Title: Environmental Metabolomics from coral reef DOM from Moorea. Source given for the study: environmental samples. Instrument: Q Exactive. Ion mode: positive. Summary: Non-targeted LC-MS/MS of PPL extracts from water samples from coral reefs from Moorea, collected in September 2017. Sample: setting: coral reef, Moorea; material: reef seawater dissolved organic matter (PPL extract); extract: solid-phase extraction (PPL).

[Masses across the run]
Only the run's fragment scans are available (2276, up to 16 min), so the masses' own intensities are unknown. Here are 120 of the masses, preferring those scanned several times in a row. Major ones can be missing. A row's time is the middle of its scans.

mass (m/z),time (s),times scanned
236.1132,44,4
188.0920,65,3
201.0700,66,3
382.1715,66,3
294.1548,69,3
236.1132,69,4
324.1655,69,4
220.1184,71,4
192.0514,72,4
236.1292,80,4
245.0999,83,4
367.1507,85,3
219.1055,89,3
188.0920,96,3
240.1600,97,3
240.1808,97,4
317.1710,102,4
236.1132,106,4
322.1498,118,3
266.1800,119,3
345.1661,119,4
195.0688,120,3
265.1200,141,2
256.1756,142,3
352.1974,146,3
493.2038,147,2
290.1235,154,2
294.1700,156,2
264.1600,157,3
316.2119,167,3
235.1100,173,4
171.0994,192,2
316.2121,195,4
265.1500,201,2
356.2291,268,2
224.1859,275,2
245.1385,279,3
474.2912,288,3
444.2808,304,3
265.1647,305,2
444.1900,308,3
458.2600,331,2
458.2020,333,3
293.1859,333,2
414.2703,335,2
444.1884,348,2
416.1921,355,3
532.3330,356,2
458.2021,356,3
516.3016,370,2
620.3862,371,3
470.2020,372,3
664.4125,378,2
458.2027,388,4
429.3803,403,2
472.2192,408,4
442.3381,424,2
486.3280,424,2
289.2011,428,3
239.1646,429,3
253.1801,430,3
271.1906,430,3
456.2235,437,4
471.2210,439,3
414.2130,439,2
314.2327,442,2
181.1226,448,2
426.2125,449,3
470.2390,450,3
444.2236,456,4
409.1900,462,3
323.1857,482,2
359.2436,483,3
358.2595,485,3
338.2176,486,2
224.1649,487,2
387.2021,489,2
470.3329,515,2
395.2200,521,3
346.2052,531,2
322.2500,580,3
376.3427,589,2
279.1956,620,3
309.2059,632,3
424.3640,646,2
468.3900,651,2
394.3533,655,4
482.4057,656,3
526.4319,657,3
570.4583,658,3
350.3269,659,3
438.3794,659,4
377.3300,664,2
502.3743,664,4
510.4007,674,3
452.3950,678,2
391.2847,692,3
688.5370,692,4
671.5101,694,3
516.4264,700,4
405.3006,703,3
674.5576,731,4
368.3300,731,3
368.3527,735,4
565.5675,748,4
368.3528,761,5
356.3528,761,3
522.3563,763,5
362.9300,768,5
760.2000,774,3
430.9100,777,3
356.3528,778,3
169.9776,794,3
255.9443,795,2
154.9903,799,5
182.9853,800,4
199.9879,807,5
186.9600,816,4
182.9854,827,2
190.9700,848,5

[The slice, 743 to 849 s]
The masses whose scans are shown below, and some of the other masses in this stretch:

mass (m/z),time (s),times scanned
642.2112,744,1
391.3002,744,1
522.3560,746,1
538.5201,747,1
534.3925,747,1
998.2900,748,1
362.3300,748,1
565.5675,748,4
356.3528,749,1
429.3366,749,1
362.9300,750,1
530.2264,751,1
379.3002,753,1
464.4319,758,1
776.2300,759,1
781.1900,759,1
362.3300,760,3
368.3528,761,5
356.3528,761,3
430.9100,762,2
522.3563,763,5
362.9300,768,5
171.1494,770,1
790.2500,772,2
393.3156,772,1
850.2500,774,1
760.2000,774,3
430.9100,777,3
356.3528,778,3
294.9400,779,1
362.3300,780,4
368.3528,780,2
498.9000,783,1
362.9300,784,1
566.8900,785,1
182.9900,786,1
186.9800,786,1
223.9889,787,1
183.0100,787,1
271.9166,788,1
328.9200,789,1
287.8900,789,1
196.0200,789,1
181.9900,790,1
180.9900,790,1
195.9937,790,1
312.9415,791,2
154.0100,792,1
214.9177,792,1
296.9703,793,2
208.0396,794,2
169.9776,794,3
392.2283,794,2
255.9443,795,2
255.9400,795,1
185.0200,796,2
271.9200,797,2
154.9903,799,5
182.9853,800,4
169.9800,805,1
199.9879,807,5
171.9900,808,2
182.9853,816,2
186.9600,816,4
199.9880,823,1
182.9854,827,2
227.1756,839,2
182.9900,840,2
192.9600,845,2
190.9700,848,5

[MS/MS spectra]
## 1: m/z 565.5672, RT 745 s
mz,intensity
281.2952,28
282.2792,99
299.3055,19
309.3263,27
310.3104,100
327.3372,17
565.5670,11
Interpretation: Likely N-[2-(hexadecanoylamino)ethyl]octadecanamide, CCCCCCCCCCCCCCCCCC(=O)NCCNC(=O)CCCCCCCCCCCCCCC or a close isomer (C36H72N2O2, [M+H]+). Estimated probability 0.73. Class: Fatty Acyls.
Assigned peaks: m/z 281.2952 C18H37N2+; m/z 282.2792 C18H36NO+; m/z 299.3055 C18H39N2O+; m/z 309.3263 C20H41N2+; m/z 310.3104 C20H40NO+; m/z 327.3372 C20H43N2O+; m/z 565.5670 precursor

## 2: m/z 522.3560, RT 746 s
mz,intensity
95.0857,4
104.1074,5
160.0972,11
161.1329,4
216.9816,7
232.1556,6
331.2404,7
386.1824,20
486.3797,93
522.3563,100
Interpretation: Mass differences fit HCl to 486.3797. Small ions: 160.0972 C7H14NO3+.

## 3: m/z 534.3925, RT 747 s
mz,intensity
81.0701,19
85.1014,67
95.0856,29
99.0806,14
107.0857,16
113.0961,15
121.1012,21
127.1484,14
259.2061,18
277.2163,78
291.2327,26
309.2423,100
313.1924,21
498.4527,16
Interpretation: Best ion formula, uncertain: C33H53NNaO3+. This ion alone may not settle the call. Estimated probability 0.70.
Assigned peaks: m/z 81.0701 C6H9+; m/z 85.1014 C6H13+; m/z 95.0856 C7H11+; m/z 99.0806 C6H11O+; m/z 107.0857 C8H11+; m/z 113.0961 C7H13O+; m/z 121.1012 C9H13+; m/z 127.1484 C9H19+; m/z 259.2061 C18H27O+; m/z 277.2163 C18H29O2+; m/z 291.2327 C19H31O2+; m/z 309.2423 C19H33O3+

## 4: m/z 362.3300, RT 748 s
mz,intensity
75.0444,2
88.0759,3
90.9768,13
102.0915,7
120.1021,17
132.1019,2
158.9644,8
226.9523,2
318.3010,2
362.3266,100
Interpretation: Small ions: 132.1019 C6H14NO2+, 120.1021 C5H14NO2+, 102.0915 C5H12NO+, 88.0759 C4H10NO+, 75.0444 C3H7O2+.

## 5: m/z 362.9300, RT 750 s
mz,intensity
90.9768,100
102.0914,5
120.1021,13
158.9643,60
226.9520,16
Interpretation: Likely salt cluster ion. Estimated probability 0.97.

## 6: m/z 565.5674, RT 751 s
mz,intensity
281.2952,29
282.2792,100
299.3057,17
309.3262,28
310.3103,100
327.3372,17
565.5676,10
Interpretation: Likely N-[2-(hexadecanoylamino)ethyl]octadecanamide, CCCCCCCCCCCCCCCCCC(=O)NCCNC(=O)CCCCCCCCCCCCCCC or a close isomer (C36H72N2O2, [M+H]+). Estimated probability 0.73. Class: Fatty Acyls.
Assigned peaks: m/z 281.2952 C18H37N2+; m/z 282.2792 C18H36NO+; m/z 299.3057 C18H39N2O+; m/z 309.3262 C20H41N2+; m/z 310.3103 C20H40NO+; m/z 327.3372 C20H43N2O+; m/z 565.5676 precursor

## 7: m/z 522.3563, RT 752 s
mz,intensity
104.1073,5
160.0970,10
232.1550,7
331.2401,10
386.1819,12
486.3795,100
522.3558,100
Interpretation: Mass differences fit HCl to 486.3795. Small ions: 160.0970 C7H14NO3+, 104.1073 C5H14NO+.

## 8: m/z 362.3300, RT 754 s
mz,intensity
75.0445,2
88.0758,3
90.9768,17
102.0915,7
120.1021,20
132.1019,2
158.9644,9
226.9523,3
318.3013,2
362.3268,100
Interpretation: Small ions: 132.1019 C6H14NO2+, 120.1021 C5H14NO2+, 102.0915 C5H12NO+, 88.0758 C4H10NO+, 75.0445 C3H7O2+.

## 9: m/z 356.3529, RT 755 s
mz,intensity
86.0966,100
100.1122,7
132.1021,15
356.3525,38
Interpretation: C22H46NO2+; most likely C22H45NO2 as [M+H]+. No structure assigned. Estimated probability 0.99. Class: Carboxylic acids and derivatives.
Assigned peaks: m/z 86.0966 C5H12N+; m/z 100.1122 C6H14N+; m/z 132.1021 C6H14NO2+; m/z 356.3525 precursor

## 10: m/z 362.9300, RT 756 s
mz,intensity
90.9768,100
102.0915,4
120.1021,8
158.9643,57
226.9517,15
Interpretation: Likely salt cluster ion. Estimated probability 0.97.

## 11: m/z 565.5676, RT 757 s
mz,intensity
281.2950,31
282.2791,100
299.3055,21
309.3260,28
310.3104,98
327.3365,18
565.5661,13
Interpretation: Likely N-[2-(hexadecanoylamino)ethyl]octadecanamide, CCCCCCCCCCCCCCCCCC(=O)NCCNC(=O)CCCCCCCCCCCCCCC or a close isomer (C36H72N2O2, [M+H]+). Estimated probability 0.73. Class: Fatty Acyls.
Assigned peaks: m/z 281.2950 C18H37N2+; m/z 282.2791 C18H36NO+; m/z 299.3055 C18H39N2O+; m/z 309.3260 C20H41N2+; m/z 310.3104 C20H40NO+; m/z 327.3365 C20H43N2O+; m/z 565.5661 precursor

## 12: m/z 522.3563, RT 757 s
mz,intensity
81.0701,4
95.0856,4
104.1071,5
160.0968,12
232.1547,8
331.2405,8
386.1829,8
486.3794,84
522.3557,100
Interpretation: Mass differences fit HCl to 486.3794. Small ions: 160.0968 C7H14NO3+, 104.1071 C5H14NO+.

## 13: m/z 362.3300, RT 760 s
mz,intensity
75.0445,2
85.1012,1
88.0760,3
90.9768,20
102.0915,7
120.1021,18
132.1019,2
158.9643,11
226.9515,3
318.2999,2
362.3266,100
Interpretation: Small ions: 132.1019 C6H14NO2+, 120.1021 C5H14NO2+, 102.0915 C5H12NO+, 88.0760 C4H10NO+, 85.1012 C6H13+, 75.0445 C3H7O2+.

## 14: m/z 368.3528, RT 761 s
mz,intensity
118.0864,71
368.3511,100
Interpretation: Best ion formula, uncertain: C23H46NO2+. Estimated probability 0.81.
Assigned peaks: m/z 118.0864 C5H12NO2+; m/z 368.3511 precursor

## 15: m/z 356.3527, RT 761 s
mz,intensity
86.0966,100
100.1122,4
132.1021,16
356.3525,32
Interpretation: C22H46NO2+; most likely C22H45NO2 as [M+H]+. No structure assigned. Estimated probability 0.99. Class: Carboxylic acids and derivatives.
Assigned peaks: m/z 86.0966 C5H12N+; m/z 100.1122 C6H14N+; m/z 132.1021 C6H14NO2+; m/z 356.3525 precursor

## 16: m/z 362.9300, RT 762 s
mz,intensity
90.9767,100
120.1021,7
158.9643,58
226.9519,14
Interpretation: Likely salt cluster ion. Estimated probability 0.97.

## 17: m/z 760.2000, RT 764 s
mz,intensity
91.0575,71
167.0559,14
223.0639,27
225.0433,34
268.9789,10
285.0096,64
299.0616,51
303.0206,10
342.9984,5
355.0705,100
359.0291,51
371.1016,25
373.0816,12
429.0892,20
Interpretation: Likely siloxane background ion. Estimated probability 0.95.

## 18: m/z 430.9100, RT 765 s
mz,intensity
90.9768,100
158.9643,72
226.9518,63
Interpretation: Likely salt cluster ion. Estimated probability 0.80.

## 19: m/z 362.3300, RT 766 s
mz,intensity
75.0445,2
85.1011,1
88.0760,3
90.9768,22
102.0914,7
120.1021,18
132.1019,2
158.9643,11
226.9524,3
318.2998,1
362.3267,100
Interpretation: Small ions: 132.1019 C6H14NO2+, 120.1021 C5H14NO2+, 102.0914 C5H12NO+, 88.0760 C4H10NO+, 75.0445 C3H7O2+.

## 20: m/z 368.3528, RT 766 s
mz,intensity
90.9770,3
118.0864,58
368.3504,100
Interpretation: Small ions: 118.0864 C5H12NO2+. Formula candidates: C23H46NO2+ 0.78. The first would be C23H45NO2 as [M+H]+.

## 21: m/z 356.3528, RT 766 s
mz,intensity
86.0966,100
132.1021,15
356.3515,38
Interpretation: C22H46NO2+; most likely C22H45NO2 as [M+H]+. No structure assigned. Estimated probability 0.99. Class: Carboxylic acids and derivatives.
Assigned peaks: m/z 86.0966 C5H12N+; m/z 132.1021 C6H14NO2+; m/z 356.3515 precursor

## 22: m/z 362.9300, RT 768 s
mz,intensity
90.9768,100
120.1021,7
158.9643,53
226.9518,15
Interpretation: Likely salt cluster ion. Estimated probability 0.97.

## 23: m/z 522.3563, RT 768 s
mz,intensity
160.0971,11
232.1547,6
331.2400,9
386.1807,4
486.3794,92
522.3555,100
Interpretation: Mass differences fit HCl to 486.3794. Small ions: 160.0971 C7H14NO3+.

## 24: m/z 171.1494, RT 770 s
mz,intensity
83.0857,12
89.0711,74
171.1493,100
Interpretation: C9H19N2O+; most likely C9H18N2O as [M+H]+. No structure assigned. Estimated probability 0.96.
Assigned peaks: m/z 83.0857 C6H11+ (C3H8N2O lost); m/z 89.0711 C3H9N2O+ (C6H10 lost); m/z 171.1493 precursor

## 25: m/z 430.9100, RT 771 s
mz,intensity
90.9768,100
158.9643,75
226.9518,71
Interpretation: Likely salt cluster ion. Estimated probability 0.80.

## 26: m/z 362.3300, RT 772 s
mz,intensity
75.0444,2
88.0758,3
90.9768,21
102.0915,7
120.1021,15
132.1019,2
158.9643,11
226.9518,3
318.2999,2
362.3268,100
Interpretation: Small ions: 132.1019 C6H14NO2+, 120.1021 C5H14NO2+, 102.0915 C5H12NO+, 88.0758 C4H10NO+, 75.0444 C3H7O2+.

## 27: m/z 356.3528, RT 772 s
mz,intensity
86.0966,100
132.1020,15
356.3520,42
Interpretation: C22H46NO2+; most likely C22H45NO2 as [M+H]+. No structure assigned. Estimated probability 0.99. Class: Carboxylic acids and derivatives.
Assigned peaks: m/z 86.0966 C5H12N+; m/z 132.1020 C6H14NO2+; m/z 356.3520 precursor

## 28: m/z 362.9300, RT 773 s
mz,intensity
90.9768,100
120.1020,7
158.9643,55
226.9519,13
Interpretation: Likely salt cluster ion. Estimated probability 0.97.

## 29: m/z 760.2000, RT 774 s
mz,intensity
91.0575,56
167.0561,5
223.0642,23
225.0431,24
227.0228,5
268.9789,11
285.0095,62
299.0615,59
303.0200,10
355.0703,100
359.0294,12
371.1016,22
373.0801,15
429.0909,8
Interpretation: Likely siloxane background ion. Estimated probability 0.95.

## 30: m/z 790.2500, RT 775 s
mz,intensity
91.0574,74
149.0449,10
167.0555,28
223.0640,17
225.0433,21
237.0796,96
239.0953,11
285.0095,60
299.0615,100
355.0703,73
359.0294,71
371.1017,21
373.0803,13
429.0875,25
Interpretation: Likely siloxane background ion. Estimated probability 0.95.

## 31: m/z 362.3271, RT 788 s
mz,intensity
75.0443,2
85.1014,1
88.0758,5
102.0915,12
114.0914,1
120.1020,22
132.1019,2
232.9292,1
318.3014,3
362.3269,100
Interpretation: Composition C20H44NO4+; not identified further. Estimated probability 1.00. Class: Organonitrogen compounds.
Assigned peaks: m/z 75.0443 C3H7O2+; m/z 85.1014 C6H13+; m/z 88.0758 C4H10NO+; m/z 102.0915 C5H12NO+; m/z 114.0914 C6H12NO+; m/z 120.1020 C5H14NO2+; m/z 132.1019 C6H14NO2+; m/z 318.3014 C18H40NO3+ (C2H4O lost); m/z 362.3269 precursor

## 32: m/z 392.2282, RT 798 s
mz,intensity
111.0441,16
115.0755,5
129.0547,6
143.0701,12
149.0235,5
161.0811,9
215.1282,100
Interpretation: C18H34NO8+; most likely C18H30O8 as [M+NH4]+. No structure assigned. Estimated probability 0.99.
Assigned peaks: m/z 111.0441 C6H7O2+; m/z 115.0755 C6H11O2+; m/z 129.0547 C6H9O3+; m/z 143.0701 C7H11O3+; m/z 149.0235 C8H5O3+; m/z 161.0811 C7H13O4+; m/z 215.1282 C11H19O4+

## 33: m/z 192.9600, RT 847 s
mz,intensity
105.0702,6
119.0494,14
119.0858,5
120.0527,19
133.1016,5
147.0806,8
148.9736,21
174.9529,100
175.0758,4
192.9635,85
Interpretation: Unknown.

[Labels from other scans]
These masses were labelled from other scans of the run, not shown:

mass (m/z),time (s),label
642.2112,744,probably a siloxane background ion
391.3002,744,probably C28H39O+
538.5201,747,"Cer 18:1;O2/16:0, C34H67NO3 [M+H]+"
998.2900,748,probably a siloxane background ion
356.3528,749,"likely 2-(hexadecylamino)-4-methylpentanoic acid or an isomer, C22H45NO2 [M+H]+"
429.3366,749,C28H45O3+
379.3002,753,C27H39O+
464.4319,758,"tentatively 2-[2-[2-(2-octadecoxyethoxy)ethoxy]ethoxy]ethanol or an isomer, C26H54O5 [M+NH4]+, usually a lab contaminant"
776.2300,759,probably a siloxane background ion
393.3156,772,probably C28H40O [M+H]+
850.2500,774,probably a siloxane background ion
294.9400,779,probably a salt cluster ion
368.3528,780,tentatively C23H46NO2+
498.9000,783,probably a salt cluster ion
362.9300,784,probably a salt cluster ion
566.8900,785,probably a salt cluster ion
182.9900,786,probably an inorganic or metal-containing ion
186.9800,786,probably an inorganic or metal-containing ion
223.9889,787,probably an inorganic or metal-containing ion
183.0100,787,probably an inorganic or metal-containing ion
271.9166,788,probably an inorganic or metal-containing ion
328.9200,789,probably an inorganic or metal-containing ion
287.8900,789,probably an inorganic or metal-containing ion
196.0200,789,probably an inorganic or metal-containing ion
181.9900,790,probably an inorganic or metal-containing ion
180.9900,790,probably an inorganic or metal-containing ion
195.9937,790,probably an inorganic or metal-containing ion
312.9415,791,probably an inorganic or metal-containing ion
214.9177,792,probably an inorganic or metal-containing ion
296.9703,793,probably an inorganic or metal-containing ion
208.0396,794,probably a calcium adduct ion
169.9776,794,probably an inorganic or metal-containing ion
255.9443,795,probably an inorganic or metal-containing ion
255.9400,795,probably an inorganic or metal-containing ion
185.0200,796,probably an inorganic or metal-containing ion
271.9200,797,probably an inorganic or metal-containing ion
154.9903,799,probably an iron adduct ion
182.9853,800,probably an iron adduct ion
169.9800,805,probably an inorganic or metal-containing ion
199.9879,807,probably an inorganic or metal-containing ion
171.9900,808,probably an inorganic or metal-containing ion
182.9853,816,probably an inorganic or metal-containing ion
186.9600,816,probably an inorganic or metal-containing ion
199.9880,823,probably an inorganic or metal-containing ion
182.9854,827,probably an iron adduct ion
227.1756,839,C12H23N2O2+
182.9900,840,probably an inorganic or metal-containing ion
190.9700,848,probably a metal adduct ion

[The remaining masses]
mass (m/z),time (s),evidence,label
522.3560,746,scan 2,unknown
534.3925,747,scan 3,tentatively C33H53NNaO3+
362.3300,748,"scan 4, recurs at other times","unknown (perhaps background, or a peak's tail)"
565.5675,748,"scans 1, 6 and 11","likely N-[2-(hexadecanoylamino)ethyl]octadecanamide or an isomer, C36H72N2O2 [M+H]+, usually a lab contaminant"
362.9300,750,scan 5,probably a salt cluster ion
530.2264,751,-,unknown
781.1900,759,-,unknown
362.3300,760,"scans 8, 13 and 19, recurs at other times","unknown (perhaps background, or a peak's tail)"
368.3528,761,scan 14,tentatively C23H46NO2+
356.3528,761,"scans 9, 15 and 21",probably C22H45NO2 [M+H]+
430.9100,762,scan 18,probably a salt cluster ion
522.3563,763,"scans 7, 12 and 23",unknown
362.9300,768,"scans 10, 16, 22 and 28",probably a salt cluster ion
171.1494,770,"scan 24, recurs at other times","probably C9H18N2O [M+H]+ (perhaps background, or a peak's tail)"
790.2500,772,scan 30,probably a siloxane background ion
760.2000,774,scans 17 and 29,probably a siloxane background ion
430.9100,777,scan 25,probably a salt cluster ion
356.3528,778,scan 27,probably C22H45NO2 [M+H]+
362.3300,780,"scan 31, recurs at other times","C20H44NO4+ (perhaps background, or a peak's tail)"
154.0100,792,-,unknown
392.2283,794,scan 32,probably C18H30O8 [M+NH4]+
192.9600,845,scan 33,unknown